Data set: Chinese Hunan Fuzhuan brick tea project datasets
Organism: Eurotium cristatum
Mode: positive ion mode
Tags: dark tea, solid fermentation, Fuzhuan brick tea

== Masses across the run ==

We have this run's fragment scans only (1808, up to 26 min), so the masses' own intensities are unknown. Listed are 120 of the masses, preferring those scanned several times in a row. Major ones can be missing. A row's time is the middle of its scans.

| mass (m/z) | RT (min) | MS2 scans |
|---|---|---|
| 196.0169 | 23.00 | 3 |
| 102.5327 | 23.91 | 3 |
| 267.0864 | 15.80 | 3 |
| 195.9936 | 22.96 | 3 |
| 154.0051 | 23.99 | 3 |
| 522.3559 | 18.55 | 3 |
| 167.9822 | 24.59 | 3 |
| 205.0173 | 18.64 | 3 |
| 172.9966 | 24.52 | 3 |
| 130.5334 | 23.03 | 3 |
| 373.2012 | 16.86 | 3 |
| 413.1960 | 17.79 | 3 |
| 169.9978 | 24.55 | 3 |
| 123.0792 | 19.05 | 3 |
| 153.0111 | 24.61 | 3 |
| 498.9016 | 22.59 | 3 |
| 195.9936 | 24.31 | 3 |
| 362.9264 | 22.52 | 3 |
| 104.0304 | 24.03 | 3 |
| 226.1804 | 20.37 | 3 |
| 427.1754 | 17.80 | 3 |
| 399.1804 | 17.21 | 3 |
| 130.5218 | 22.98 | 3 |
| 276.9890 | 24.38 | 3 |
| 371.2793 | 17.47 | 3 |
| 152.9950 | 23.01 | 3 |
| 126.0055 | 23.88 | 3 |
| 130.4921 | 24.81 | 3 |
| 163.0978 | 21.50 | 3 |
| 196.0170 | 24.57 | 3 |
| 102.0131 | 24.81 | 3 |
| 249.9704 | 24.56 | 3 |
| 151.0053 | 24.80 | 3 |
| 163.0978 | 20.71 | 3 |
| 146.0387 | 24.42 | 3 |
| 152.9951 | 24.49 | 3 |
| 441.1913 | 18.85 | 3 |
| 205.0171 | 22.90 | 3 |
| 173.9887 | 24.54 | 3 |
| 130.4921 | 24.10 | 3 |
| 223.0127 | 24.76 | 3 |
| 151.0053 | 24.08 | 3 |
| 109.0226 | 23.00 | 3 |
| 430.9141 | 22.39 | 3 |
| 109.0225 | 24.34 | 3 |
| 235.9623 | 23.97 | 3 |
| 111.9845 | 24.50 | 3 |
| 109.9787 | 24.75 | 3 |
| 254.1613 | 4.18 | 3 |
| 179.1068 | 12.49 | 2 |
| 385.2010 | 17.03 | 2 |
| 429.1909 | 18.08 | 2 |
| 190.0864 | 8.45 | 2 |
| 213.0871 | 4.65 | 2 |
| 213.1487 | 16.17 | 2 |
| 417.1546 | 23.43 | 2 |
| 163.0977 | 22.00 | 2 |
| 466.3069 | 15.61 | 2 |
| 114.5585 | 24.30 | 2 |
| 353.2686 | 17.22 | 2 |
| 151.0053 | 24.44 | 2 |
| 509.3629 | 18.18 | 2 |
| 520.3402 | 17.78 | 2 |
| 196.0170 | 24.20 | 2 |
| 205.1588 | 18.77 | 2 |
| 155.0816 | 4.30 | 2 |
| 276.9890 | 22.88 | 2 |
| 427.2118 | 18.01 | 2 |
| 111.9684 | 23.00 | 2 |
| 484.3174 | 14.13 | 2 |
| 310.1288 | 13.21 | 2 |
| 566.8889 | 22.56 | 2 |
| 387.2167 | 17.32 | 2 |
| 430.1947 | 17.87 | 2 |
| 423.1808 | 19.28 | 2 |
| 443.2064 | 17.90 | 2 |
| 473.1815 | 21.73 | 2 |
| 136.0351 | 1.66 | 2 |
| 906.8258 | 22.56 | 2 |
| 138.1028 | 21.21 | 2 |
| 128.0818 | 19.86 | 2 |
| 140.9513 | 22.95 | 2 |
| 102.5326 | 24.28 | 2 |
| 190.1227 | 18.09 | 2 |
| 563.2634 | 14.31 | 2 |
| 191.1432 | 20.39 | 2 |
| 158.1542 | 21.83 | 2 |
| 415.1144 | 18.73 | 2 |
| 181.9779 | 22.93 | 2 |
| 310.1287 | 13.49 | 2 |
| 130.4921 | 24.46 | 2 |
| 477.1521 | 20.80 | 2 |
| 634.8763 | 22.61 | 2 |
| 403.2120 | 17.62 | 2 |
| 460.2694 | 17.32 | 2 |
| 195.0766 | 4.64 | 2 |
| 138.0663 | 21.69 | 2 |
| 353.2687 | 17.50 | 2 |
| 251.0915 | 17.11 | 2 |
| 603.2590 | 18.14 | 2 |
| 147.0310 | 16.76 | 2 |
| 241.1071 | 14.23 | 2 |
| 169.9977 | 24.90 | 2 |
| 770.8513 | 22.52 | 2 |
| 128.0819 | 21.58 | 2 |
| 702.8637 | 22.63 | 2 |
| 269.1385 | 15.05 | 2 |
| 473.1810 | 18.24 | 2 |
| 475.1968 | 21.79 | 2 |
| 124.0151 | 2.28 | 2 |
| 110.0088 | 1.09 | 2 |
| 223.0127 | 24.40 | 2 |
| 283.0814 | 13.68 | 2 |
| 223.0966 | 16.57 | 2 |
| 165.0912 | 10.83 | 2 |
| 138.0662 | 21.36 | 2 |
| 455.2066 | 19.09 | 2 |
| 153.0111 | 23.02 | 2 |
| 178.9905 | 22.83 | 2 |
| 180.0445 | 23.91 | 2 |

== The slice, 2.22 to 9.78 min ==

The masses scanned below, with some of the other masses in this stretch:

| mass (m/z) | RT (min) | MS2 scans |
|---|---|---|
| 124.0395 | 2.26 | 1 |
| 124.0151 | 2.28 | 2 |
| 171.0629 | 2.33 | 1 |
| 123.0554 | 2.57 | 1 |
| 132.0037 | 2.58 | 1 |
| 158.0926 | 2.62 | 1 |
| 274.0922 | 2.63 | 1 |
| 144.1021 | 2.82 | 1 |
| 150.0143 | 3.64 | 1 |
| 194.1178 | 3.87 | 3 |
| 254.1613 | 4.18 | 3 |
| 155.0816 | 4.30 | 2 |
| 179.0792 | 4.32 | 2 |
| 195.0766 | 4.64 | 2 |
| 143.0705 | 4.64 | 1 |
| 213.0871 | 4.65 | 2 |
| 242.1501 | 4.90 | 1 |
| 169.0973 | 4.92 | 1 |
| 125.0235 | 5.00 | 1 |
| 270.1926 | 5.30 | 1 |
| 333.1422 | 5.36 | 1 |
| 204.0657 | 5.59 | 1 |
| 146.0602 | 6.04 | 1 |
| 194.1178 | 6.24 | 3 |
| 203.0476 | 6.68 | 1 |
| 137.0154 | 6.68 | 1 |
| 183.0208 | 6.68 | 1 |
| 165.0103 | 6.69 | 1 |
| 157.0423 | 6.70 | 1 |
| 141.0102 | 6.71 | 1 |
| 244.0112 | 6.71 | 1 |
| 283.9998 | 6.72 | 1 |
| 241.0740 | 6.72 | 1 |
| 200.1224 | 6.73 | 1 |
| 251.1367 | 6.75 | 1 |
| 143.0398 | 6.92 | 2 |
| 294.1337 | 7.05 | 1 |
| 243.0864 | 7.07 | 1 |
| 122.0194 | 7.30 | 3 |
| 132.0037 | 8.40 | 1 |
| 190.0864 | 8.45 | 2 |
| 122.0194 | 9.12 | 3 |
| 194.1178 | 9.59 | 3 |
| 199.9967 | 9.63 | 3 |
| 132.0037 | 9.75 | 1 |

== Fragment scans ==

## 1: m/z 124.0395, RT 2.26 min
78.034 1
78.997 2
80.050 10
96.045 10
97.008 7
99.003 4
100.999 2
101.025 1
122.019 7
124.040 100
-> [M+H]+ of C6H5NO2, probably nicotinic acid, O=C(O)c1cccnc1.

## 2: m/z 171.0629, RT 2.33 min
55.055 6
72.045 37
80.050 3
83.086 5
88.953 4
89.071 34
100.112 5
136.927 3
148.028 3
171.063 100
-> Best ion formula, uncertain: C6H12NaO4+.

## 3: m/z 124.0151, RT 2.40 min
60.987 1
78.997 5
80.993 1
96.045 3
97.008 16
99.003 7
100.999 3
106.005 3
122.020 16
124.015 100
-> Losses from the precursor: H2O to 106.005. Formula: undetermined. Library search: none.

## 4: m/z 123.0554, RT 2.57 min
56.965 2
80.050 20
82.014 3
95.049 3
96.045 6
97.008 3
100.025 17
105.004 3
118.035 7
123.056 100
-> [M+H]+ of C6H6N2O, probably Nicotinamide, NC(=O)c1cccnc1.

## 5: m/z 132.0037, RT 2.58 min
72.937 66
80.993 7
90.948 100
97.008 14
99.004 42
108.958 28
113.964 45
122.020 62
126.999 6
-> Reads as inorganic or metal-containing ion. (p = 0.80)

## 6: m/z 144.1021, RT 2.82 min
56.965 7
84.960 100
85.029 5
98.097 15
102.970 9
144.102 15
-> Ion formula C7H14NO2+; adduct and structure open. Some main peaks are unassigned, so the spectrum may be mixed.

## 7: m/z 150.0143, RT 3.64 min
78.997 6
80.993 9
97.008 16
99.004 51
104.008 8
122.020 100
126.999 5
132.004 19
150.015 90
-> Losses from the precursor: H2O to 132.004, CO to 122.020. Formula: undetermined. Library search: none.

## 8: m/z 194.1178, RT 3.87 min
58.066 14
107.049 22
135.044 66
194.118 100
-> Ion C11H16NO2+, likely [M]+ of C11H16NO2; structure open. (p = 0.88).
Peaks:
- 58.066: C3H8N+
- 107.049: C7H7O+
- 135.044: C8H7O2+
- 194.118: C11H16NO2+ (precursor)
Structure candidates for C11H16NO2 [M]+, most likely first:
- (4-carboxyphenyl)methyl-trimethylazanium, C[N+](C)(C)Cc1ccc(C(=O)O)cc1: 0.57
- (3-carboxyphenyl)methyl-trimethylazanium, C[N+](C)(C)Cc1cccc(C(=O)O)c1: 0.06
- none of these: 0.37

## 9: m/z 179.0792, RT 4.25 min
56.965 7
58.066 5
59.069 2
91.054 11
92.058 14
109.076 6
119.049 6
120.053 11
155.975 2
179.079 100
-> Best ion formula, uncertain: C7H12N2NaO2+. (p = 0.72).
Peaks:
- 58.066: C3H8N+
- 91.054: C7H7+
- 109.076: C6H9N2+
- 179.079: C7H12N2NaO2+ (precursor)

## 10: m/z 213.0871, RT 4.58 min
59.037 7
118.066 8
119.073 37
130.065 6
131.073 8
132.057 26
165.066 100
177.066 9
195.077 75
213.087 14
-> [M+H]+ of C9H12N2O4; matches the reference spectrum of NC(CO)C(O)c1ccc([N+](=O)[O-])cc1. Compound class: Benzenoids > Benzene and substituted derivatives.
Peaks:
- 118.066: C8H8N+
- 119.073: C8H9N+•
- 165.066: C8H9N2O2+
- 177.066: C9H9N2O2+
- 195.077: C9H11N2O3+
- 213.087: C9H13N2O4+ (precursor)

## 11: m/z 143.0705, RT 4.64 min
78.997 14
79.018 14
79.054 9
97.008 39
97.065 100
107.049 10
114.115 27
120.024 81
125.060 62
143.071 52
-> Ion formula C7H11O3+; adduct and structure open. (p = 1.00).
Peaks:
- 79.018: C5H3O+
- 79.054: C6H7+
- 97.065: C6H9O+
- 107.049: C7H7O+
- 125.060: C7H9O2+
- 143.071: C7H11O3+ (precursor)

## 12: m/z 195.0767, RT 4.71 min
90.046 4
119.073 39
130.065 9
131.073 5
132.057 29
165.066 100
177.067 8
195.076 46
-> Comes out with scan 10, and the two masses fit one molecule, C9H12N2O4, as [M+H]+ there and [M+H-H2O]+ here. That would make the ion C9H11N2O3+.
Peaks:
- 119.073: C8H9N+•
- 165.066: C8H9N2O2+
- 177.067: C9H9N2O2+
- 195.076: C9H11N2O3+ (precursor)

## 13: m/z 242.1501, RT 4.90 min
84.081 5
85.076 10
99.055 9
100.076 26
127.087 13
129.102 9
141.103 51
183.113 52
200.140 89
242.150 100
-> Ion C11H20N3O3+, likely [M+H]+ of C11H19N3O3; structure open. (p = 0.90). Class: Carboxylic acids and derivatives.
Peaks:
- 84.081: C5H10N+
- 85.076: C4H9N2+
- 99.055: C4H7N2O+
- 100.076: C5H10NO+
- 127.087: C6H11N2O+
- 129.102: C6H13N2O+
- 141.103: C7H13N2O+
- 183.113: C9H15N2O2+
- 200.140: C9H18N3O2+
- 242.150: C11H20N3O3+ (precursor)
Structure candidates for C11H19N3O3 [M+H]+, most likely first:
- CC(=O)NCCCCC1NC(=O)C(C)NC1=O (in silico): 0.15
- CCN1C(=O)NC(CCCCNC(C)=O)C1=O: 0.04
- none of these: 0.81

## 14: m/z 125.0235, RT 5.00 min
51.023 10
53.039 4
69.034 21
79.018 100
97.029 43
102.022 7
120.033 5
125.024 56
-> Ion formula C6H5O3+; adduct and structure open. (p = 1.00).
Peaks:
- 51.023: C4H3+
- 53.039: C4H5+
- 69.034: C4H5O+
- 79.018: C5H3O+
- 97.029: C5H5O2+
- 125.024: C6H5O3+ (precursor)

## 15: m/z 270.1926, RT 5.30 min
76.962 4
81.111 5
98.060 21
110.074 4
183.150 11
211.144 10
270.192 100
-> Ion C12H24N5O2+, likely [M+H]+ of C12H23N5O2; structure open. (p = 0.92). Class: Carboxylic acids and derivatives.
Peaks:
- 98.060: C5H8NO+
- 183.150: C10H19N2O+
- 211.144: C11H19N2O2+
- 270.192: C12H24N5O2+ (precursor)
Structure candidates for C12H23N5O2 [M+H]+, most likely first:
- cyclo(L-Leu-Arg), CC(C)CC1NC(=O)C(CCCNC(=N)N)NC1=O: 0.35
- CCC(C)C1NC(=O)C(CCCNC(=N)N)NC1=O (in silico): 0.07
- none of these: 0.58

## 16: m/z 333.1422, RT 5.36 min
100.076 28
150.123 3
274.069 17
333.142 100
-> Best ion formula, uncertain: C15H22N2NaO5+. (p = 0.53).
Peaks:
- 100.076: C5H10NO+
- 274.069: C12H13NNaO5+
- 333.142: C15H22N2NaO5+ (precursor)

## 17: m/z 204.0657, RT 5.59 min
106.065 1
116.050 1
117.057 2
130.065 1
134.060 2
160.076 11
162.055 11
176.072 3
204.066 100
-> Ion formula C11H10NO3+; adduct and structure open. (p = 1.00).
Peaks:
- 106.065: C7H8N+
- 116.050: C8H6N+
- 117.057: C8H7N+•
- 130.065: C9H8N+
- 134.060: C8H8NO+
- 160.076: C10H10NO+
- 162.055: C9H8NO2+
- 176.072: C10H10NO2+
- 204.066: C11H10NO3+ (precursor)

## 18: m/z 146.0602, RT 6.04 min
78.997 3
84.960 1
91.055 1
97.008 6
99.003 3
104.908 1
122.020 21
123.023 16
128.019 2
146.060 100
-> Best ion formula, uncertain: C9H8NO+. The call may need more than this one scan.

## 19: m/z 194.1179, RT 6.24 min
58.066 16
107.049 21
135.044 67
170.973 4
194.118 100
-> Ion C11H16NO2+, likely [M]+ of C11H16NO2; structure open. (p = 0.87).
Peaks:
- 58.066: C3H8N+
- 107.049: C7H7O+
- 135.044: C8H7O2+
- 194.118: C11H16NO2+ (precursor)
Structure candidates for C11H16NO2 [M]+, most likely first:
- (4-carboxyphenyl)methyl-trimethylazanium, C[N+](C)(C)Cc1ccc(C(=O)O)cc1: 0.57
- (3-carboxyphenyl)methyl-trimethylazanium, C[N+](C)(C)Cc1cccc(C(=O)O)c1: 0.06
- none of these: 0.37

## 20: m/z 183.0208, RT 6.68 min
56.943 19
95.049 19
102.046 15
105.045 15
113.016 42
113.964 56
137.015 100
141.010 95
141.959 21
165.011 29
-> Ion C9H8ClO2+, likely [M+H]+ of C9H7ClO2; structure open. (p = 0.70).
Peaks:
- 95.049: C6H7O+
- 102.046: C8H6+•
- 113.016: C6H6Cl+
- 137.015: C8H6Cl+
- 141.010: C7H6ClO+
- 165.011: C9H6ClO+
Structure candidates for C9H7ClO2 [M+H]+, most likely first:
- 4-(2-chlorophenyl)oxetan-2-one, O=C1CC(c2ccccc2Cl)O1: 0.07
- O=C1CC(c2ccc(Cl)cc2)O1 (in silico): 0.06
- none of these: 0.87

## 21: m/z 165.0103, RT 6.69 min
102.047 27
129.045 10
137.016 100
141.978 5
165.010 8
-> Appears at about the same time as scan 20, and together they fit one molecule, C9H7ClO2, as [M+H]+ there and [M+H-H2O]+ here. That would make the ion C9H6ClO+.
Peaks:
- 102.047: C8H6+•
- 137.016: C8H6Cl+
- 165.010: C9H6ClO+ (precursor)

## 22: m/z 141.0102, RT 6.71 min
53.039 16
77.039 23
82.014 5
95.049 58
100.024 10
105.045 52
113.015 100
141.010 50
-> Ion C7H6ClO+, likely [M+H]+ of C7H5ClO; structure open. (p = 1.00). Class: Benzene and substituted derivatives.
Peaks:
- 53.039: C4H5+
- 77.039: C6H5+
- 113.015: C6H6Cl+
- 141.010: C7H6ClO+ (precursor)
Structure candidates for C7H5ClO [M+H]+, most likely first:
- 4-Chlorobenzaldehyde, O=Cc1ccc(Cl)cc1: 0.12
- 2-Chlorobenzaldehyde, O=Cc1ccccc1Cl: 0.12
- 3-chlorobenzaldehyde, O=Cc1cccc(Cl)c1: 0.10
- none of these: 0.66

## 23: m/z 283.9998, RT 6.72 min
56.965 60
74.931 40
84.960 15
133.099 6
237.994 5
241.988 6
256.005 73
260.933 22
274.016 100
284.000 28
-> Probably not a sample metabolite as such: calcium adduct ion, CaC10H11NO4Cl+. (p = 0.62)

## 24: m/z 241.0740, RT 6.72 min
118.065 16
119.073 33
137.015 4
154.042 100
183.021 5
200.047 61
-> Ion formula C11H14ClN2O2+; adduct and structure open. (p = 0.99). Class: Carboxylic acids and derivatives.
Peaks:
- 118.065: C8H8N+
- 119.073: C8H9N+•
- 137.015: C8H6Cl+
- 154.042: C8H9ClN+
- 183.021: C9H8ClO2+
- 200.047: C9H11ClNO2+

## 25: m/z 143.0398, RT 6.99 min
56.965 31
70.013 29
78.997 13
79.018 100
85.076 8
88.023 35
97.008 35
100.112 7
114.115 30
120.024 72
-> Formula: undetermined. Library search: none.

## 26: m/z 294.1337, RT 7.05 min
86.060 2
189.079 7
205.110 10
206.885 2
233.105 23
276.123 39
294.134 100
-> Ion C15H20NO5+, likely [M+H]+ of C15H19NO5; structure open. (p = 0.80).
Peaks:
- 86.060: C4H8NO+
- 189.079: C11H11NO2+•
- 205.110: C12H15NO2+•
- 233.105: C13H15NO3+•
- 294.134: C15H20NO5+ (precursor)

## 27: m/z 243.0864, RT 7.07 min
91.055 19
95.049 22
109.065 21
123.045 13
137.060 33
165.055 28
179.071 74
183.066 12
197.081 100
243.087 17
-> Ion C11H15O6+, likely [M+H]+ of C11H14O6; structure open. (p = 0.98).
Peaks:
- 91.055: C7H7+
- 95.049: C6H7O+
- 109.065: C7H9O+
- 123.045: C7H7O2+
- 137.060: C8H9O2+
- 165.055: C9H9O3+
- 179.071: C10H11O3+
- 183.066: C9H11O4+
- 197.081: C10H13O4+
- 243.087: C11H15O6+ (precursor)

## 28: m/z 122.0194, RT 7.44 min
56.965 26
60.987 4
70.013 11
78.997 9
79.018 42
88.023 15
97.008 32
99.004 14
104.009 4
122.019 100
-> Losses from the precursor: H2O to 104.009. Formula: undetermined. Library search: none.

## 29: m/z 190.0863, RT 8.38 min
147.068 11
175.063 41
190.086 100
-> Ion C11H12NO2+, likely [M+H]+ of C11H11NO2; structure open. (p = 0.93).
Peaks:
- 147.068: C9H9NO+•
- 175.063: C10H9NO2+•
- 190.086: C11H12NO2+ (precursor)
Structure candidates for C11H11NO2 [M+H]+, most likely first:
- (3-indolyl) propionic acid, CC(C(=O)O)c1c[nH]c2ccccc12: 0.40
- none of these: 0.60

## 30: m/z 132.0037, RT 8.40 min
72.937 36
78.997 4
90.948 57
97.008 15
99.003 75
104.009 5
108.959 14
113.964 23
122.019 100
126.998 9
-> Reads as inorganic or metal-containing ion. (p = 0.80)

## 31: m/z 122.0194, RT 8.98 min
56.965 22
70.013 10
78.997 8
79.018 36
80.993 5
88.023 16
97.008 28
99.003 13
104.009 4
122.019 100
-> Losses from the precursor: H2O to 104.009. Formula: undetermined. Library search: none.

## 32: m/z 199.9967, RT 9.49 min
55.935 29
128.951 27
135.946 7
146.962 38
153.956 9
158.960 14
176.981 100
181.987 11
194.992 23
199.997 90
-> Reads as inorganic or metal-containing ion. (p = 0.80)

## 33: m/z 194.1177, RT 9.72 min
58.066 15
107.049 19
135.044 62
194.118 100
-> Ion C11H16NO2+, likely [M]+ of C11H16NO2; structure open. (p = 0.87).
Peaks:
- 58.066: C3H8N+
- 107.049: C7H7O+
- 135.044: C8H7O2+
- 194.118: C11H16NO2+ (precursor)
Structure candidates for C11H16NO2 [M]+, most likely first:
- (4-carboxyphenyl)methyl-trimethylazanium, C[N+](C)(C)Cc1ccc(C(=O)O)cc1: 0.57
- (3-carboxyphenyl)methyl-trimethylazanium, C[N+](C)(C)Cc1cccc(C(=O)O)c1: 0.06
- none of these: 0.37

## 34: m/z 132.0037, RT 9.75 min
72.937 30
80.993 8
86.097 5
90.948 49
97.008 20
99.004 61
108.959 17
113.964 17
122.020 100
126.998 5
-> Reads as inorganic or metal-containing ion. (p = 0.80)

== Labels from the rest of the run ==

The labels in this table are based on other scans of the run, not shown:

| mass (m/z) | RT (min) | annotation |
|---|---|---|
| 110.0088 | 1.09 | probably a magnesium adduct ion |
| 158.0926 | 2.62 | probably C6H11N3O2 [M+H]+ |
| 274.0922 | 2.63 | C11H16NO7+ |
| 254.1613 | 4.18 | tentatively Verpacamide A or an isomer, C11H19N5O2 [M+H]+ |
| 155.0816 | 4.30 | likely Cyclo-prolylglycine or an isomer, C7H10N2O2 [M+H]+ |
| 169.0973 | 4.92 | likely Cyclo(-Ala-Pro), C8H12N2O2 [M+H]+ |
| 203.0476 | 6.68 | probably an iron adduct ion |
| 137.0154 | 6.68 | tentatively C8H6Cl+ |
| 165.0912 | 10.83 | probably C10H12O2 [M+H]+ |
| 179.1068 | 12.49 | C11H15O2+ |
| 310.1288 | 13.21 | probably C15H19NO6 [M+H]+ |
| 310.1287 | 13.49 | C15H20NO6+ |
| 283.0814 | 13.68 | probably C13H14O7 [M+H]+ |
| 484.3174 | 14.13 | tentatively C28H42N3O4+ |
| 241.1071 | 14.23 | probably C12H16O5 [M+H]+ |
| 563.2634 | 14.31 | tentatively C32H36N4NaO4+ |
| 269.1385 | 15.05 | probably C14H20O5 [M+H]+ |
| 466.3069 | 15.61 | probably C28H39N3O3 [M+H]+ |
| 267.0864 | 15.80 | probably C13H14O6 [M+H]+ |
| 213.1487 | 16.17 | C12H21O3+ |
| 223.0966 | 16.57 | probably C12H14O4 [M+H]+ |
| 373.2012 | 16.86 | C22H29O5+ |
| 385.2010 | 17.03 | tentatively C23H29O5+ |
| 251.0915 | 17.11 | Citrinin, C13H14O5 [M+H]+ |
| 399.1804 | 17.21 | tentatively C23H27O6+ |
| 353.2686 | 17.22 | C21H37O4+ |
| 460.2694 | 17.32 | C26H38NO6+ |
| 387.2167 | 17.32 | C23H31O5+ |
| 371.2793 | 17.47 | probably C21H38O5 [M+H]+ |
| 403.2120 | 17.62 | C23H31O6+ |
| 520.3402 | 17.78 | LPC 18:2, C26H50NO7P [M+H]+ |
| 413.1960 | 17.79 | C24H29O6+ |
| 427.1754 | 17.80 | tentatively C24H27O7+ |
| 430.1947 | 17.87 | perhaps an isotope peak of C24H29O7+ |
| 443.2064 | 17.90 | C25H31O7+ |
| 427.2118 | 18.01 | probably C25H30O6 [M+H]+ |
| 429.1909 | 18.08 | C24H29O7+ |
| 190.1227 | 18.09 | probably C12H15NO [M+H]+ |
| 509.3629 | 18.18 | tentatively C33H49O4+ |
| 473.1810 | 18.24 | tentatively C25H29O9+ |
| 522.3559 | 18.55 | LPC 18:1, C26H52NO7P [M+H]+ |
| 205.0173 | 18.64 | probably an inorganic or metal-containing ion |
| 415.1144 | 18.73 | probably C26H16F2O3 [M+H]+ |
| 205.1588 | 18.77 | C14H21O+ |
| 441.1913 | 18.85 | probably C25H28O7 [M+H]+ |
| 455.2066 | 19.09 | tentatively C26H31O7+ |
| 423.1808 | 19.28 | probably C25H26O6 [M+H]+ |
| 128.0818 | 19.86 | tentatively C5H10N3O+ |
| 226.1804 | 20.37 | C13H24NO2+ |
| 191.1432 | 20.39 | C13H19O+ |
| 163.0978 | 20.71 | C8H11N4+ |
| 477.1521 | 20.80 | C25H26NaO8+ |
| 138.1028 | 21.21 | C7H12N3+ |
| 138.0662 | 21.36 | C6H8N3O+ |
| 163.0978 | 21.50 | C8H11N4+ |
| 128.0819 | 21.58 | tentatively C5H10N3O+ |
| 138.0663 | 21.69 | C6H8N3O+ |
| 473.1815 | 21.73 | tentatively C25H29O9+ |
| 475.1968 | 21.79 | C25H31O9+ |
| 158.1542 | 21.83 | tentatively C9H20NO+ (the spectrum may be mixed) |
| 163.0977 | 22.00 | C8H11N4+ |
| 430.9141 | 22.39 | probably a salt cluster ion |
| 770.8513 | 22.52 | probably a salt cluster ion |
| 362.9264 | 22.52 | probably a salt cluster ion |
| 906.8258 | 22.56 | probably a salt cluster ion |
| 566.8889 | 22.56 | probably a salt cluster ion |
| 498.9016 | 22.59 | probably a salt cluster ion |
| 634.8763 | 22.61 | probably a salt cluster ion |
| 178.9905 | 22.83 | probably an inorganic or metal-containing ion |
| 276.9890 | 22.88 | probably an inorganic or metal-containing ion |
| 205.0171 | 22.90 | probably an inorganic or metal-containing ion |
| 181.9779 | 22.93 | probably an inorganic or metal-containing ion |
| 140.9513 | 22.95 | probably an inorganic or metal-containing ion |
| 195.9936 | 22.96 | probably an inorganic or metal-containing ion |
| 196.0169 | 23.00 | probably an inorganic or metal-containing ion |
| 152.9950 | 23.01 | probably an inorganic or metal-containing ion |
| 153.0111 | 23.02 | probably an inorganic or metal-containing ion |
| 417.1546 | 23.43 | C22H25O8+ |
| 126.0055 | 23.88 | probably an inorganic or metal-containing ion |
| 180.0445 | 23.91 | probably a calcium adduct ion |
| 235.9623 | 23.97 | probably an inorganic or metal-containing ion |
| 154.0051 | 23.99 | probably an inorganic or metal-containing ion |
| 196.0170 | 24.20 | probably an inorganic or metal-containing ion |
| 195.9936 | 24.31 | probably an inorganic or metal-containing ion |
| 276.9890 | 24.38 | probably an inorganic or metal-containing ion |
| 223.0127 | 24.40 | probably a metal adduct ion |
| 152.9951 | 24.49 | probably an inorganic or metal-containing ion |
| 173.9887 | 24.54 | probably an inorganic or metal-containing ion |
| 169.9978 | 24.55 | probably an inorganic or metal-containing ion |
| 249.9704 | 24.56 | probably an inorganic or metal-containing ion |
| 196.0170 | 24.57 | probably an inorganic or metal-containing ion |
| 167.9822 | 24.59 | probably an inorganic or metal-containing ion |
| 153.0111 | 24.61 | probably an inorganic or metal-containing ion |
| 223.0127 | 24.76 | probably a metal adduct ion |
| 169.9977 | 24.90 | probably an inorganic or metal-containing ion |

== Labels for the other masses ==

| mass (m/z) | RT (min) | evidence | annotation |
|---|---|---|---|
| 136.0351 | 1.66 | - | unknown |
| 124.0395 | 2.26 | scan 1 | likely nicotinic acid, C6H5NO2 [M+H]+ |
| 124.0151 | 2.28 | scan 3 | unknown |
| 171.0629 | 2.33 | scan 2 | tentatively C6H12NaO4+ |
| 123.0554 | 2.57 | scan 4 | likely Nicotinamide, C6H6N2O [M+H]+ |
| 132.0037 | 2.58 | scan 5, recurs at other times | probably an inorganic or metal-containing ion (perhaps background, or a peak's tail) |
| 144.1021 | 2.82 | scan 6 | probably C7H14NO2+ (the spectrum may be mixed) |
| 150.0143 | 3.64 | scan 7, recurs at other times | unknown (perhaps background, or a peak's tail) |
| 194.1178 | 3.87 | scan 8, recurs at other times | probably C11H16NO2 [M]+ (perhaps background, or a peak's tail) |
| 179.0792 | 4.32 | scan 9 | tentatively C7H12N2NaO2+ |
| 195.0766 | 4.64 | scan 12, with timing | probably [M+H-H2O]+ of the molecule that gives 213.0871 (putatively NC(CO)C(O)c1ccc([N+](=O)[O-])cc1) |
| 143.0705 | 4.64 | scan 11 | C7H11O3+ |
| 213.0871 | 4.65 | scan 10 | putatively NC(CO)C(O)c1ccc([N+](=O)[O-])cc1, C9H12N2O4 [M+H]+ |
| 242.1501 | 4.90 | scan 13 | probably C11H19N3O3 [M+H]+ |
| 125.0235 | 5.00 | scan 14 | C6H5O3+ |
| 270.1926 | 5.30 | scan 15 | probably C12H23N5O2 [M+H]+ |
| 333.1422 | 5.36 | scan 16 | tentatively C15H22N2NaO5+ |
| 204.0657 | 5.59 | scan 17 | C11H10NO3+ |
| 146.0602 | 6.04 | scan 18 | tentatively C9H8NO+ |
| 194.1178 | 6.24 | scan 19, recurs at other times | probably C11H16NO2 [M]+ (perhaps background, or a peak's tail) |
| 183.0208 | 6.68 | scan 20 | probably C9H7ClO2 [M+H]+ |
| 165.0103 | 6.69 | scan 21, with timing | probably [M+H-H2O]+ of the molecule that gives 183.0208 (C9H7ClO2) |
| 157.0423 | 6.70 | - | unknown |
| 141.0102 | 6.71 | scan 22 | probably C7H5ClO [M+H]+ |
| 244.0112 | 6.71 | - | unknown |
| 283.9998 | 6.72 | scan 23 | probably a calcium adduct ion |
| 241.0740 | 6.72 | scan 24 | C11H14ClN2O2+ |
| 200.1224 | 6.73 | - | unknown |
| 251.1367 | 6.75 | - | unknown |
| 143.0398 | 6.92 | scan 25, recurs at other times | unknown (perhaps background, or a peak's tail) |
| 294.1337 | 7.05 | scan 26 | probably C15H19NO5 [M+H]+ |
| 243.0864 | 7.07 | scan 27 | probably C11H14O6 [M+H]+ |
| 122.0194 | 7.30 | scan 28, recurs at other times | unknown (perhaps background, or a peak's tail) |
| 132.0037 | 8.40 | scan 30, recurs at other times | probably an inorganic or metal-containing ion (perhaps background, or a peak's tail) |
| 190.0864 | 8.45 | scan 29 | probably C11H11NO2 [M+H]+ |
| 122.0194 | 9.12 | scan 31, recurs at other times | unknown (perhaps background, or a peak's tail) |
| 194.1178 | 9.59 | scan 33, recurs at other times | probably C11H16NO2 [M]+ (perhaps background, or a peak's tail) |
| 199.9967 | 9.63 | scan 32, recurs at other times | probably an inorganic or metal-containing ion (perhaps background, or a peak's tail) |
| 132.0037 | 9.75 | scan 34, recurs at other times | probably an inorganic or metal-containing ion (perhaps background, or a peak's tail) |
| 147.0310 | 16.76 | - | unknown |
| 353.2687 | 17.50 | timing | probably [M+H-H2O]+ of the molecule that gives 371.2793 (C21H38O5) |
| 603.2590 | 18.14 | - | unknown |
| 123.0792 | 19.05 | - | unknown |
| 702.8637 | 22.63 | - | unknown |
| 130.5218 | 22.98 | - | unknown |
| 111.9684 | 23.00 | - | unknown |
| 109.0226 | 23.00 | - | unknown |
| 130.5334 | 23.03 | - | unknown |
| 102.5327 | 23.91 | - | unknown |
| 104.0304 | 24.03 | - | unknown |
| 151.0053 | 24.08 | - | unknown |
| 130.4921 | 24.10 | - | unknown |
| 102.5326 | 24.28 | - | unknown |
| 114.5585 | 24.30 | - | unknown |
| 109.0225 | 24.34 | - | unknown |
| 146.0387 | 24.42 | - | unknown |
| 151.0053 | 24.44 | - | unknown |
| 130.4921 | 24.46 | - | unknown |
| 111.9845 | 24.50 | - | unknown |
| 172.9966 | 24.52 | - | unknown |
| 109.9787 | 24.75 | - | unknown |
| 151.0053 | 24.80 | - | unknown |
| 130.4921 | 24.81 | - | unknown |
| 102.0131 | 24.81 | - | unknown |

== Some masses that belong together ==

- At 4.65 min, 2 masses probably come from one molecule, putatively NC(CO)C(O)c1ccc([N+](=O)[O-])cc1 (C9H12N2O4): 213.0871 [M+H]+ and 195.0766 [M+H-H2O]+.
- At 6.68 min, 2 masses probably come from one molecule, C9H7ClO2: 183.0208 [M+H]+ and 165.0103 [M+H-H2O]+.
- At 17.47 min, 2 masses probably come from one molecule, C21H38O5: 371.2793 [M+H]+ and 353.2687 [M+H-H2O]+.